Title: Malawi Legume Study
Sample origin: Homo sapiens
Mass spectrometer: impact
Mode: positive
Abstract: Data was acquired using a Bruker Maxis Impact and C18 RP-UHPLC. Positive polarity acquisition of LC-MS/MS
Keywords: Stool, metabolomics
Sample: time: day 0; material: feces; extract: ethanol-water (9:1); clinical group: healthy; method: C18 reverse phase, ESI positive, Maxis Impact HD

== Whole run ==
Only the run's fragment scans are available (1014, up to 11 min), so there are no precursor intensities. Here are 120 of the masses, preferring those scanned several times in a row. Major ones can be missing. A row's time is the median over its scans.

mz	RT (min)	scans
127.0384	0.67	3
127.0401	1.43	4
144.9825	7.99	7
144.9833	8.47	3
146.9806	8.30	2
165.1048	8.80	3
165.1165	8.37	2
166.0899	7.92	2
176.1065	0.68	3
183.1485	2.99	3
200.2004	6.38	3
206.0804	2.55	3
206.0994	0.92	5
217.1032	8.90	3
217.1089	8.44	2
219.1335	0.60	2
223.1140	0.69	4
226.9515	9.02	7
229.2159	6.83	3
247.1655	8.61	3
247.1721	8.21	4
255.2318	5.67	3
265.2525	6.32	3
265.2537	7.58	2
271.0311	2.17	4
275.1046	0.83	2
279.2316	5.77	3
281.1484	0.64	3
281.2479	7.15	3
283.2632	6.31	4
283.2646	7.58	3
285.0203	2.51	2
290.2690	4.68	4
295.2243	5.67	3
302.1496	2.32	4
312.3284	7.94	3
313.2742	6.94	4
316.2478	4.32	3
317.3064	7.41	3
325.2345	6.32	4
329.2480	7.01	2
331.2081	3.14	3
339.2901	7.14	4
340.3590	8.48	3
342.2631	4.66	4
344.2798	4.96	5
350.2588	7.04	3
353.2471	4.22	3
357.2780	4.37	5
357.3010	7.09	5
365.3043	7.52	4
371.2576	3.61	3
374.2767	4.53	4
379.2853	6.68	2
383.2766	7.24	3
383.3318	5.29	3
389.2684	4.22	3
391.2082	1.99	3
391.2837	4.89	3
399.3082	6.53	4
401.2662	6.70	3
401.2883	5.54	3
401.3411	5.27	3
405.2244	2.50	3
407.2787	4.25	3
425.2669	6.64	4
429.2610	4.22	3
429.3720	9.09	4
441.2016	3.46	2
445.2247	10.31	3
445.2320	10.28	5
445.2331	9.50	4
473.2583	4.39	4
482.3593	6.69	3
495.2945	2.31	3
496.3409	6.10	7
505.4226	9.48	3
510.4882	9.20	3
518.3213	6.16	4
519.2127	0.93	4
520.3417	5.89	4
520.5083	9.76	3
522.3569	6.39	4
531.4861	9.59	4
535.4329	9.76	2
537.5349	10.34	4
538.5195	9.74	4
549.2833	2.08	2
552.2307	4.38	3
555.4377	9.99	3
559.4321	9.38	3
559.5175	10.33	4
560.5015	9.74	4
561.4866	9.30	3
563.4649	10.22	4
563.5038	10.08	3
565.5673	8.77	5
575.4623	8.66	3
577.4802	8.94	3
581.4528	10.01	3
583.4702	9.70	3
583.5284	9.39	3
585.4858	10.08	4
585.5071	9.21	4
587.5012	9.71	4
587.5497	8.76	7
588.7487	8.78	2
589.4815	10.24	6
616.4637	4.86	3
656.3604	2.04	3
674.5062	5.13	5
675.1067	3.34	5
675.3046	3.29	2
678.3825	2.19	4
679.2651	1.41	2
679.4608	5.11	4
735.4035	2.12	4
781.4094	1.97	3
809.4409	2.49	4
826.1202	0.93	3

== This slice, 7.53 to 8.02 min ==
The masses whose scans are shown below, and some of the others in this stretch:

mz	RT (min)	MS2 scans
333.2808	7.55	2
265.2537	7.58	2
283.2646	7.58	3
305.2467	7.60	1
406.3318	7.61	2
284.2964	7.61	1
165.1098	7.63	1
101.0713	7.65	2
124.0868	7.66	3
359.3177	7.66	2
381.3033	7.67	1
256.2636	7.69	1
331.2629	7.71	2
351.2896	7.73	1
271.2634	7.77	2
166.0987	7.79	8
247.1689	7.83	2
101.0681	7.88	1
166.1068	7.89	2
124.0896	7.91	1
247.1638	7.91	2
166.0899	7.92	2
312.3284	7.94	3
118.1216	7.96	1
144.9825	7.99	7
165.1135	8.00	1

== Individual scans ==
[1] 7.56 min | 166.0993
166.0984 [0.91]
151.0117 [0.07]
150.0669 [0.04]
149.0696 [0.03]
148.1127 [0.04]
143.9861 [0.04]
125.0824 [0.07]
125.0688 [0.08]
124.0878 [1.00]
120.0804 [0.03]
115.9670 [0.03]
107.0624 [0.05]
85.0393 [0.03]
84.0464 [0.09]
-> Likely formula C8H11N3O ([M+H]+, ion C8H12N3O+).

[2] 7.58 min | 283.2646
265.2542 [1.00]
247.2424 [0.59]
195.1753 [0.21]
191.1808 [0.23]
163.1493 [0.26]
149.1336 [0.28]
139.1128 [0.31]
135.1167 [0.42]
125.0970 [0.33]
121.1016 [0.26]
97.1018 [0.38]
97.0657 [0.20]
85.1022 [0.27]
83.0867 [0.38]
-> The ion is C18H35O2+. This scan alone may not settle the call.

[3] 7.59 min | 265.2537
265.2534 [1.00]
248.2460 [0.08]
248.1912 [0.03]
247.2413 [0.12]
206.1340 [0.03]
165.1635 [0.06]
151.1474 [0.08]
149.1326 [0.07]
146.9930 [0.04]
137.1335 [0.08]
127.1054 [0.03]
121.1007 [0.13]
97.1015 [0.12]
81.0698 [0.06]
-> The ion is C18H33O+.

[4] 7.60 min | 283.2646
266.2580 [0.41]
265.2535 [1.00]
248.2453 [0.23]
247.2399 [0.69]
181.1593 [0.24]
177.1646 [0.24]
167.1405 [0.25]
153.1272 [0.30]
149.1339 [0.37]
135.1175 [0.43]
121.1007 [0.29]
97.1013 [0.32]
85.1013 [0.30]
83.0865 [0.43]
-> The ion is C18H35O2+. This scan alone may not settle the call.

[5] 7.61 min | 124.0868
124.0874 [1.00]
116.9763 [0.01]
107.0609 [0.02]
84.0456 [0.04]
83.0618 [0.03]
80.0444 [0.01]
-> The ion is C6H10N3+. This scan alone may not settle the call.

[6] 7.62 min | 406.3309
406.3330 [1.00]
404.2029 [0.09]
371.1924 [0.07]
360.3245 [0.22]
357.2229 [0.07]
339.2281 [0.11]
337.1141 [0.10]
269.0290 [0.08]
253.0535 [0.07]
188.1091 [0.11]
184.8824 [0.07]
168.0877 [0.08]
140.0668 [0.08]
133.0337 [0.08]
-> Ion formula probably C25H44NO3+.

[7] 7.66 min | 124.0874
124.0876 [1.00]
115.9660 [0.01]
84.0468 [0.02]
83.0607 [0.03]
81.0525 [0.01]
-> The ion is C6H10N3+. This scan alone may not settle the call.

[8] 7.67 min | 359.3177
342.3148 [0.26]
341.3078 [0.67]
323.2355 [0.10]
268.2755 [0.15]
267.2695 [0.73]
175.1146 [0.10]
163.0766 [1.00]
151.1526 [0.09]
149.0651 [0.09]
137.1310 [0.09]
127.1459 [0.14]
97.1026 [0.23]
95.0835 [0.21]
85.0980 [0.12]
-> The ion is C21H43O4+. This scan alone may not settle the call.

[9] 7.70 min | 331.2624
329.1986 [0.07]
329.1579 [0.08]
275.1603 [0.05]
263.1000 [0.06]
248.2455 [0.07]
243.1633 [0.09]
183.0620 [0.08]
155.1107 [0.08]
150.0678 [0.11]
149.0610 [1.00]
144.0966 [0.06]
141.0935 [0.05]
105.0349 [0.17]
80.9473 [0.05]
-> Ion formula probably C22H35O2+. This scan alone may not settle the call.

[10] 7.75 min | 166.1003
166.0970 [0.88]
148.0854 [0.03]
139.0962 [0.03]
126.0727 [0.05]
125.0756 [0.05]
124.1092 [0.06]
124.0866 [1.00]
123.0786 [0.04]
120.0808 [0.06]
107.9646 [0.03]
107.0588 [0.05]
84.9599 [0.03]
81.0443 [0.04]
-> Likely formula C8H11N3O ([M+H]+, ion C8H12N3O+). Confidence 0.80.
Fragment ions:
  166.0970 C8H12N3O+ precursor
  124.0866 C6H10N3+ loss of C2H2O
  81.0443 C4H5N2+ loss of C4H7NO
Possible structures for C8H11N3O [M+H]+ (probability):
  0.08 CC(=O)Nc1ccc(C)c(N)n1 (in silico)
  0.08 N-(2,4-diaminophenyl)acetamide, CC(=O)Nc1ccc(N)cc1N
  0.04 CC(=O)Nc1nc(N)ccc1C (in silico)
  0.04 CC(=O)Nc1cc(C)cc(N)n1 (in silico)
  0.76 something else

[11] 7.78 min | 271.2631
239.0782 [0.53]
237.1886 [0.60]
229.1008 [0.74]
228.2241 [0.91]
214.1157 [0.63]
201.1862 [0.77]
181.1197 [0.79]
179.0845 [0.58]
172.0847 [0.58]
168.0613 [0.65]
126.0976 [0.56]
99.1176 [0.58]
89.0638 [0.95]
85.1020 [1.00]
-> Ion formula probably C17H35O2+.

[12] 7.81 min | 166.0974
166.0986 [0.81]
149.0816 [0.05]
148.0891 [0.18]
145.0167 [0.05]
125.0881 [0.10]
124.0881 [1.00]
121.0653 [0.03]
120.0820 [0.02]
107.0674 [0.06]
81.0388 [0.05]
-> The ion is C8H12N3O+. This scan alone may not settle the call.

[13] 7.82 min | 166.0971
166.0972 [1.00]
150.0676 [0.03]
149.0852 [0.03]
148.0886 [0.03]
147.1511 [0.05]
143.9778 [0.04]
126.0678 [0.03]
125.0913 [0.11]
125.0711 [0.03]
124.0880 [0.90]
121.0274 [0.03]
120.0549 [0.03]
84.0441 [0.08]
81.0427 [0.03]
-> Likely formula C8H11N3O ([M+H]+, ion C8H12N3O+).

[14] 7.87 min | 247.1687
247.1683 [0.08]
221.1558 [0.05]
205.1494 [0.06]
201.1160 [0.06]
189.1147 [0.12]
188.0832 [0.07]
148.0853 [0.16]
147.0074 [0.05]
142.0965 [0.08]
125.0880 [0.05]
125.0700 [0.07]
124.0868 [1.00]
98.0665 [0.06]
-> Ion formula probably C16H23O2+. This scan alone may not settle the call.

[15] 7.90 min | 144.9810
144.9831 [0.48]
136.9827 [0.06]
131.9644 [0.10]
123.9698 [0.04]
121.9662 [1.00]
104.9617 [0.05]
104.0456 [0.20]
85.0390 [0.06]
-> Ion formula probably C2H7ClO3P+. This scan alone may not settle the call. Much of the strong signal is not assigned to this ion.

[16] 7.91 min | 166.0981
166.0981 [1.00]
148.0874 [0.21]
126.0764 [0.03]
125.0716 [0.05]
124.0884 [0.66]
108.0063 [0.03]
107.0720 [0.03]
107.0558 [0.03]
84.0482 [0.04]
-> Likely formula C8H11N3O ([M+H]+, ion C8H12N3O+).

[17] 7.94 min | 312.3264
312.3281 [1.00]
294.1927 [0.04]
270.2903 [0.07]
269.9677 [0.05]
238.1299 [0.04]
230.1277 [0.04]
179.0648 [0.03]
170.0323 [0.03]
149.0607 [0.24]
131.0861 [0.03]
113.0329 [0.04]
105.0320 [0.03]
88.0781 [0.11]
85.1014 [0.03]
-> By mass alone: 85.1014 C6H13+.

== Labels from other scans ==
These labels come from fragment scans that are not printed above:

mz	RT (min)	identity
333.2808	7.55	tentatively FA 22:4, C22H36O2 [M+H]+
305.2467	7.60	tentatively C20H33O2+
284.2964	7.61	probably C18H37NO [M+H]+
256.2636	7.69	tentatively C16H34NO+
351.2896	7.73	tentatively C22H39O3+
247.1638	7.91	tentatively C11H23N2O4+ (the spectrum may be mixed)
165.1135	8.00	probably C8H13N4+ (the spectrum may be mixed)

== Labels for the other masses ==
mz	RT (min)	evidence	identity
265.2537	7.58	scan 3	probably C18H33O+
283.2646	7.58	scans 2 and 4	probably C18H35O2+
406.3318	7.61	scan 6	tentatively C25H44NO3+
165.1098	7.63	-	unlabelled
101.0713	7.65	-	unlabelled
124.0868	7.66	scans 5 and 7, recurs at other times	probably C6H10N3+ (perhaps background, or a peak's tail)
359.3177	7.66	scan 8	probably C21H43O4+
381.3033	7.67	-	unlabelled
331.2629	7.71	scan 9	tentatively C22H35O2+
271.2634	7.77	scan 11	tentatively C17H35O2+
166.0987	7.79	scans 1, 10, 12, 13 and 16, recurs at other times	probably C8H11N3O [M+H]+ (perhaps background, or a peak's tail)
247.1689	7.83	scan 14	tentatively C16H23O2+
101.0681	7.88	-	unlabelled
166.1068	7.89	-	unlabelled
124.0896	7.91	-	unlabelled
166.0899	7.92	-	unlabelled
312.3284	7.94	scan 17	unlabelled
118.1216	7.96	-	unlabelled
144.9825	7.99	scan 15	tentatively C2H7ClO3P+ (the spectrum may be mixed)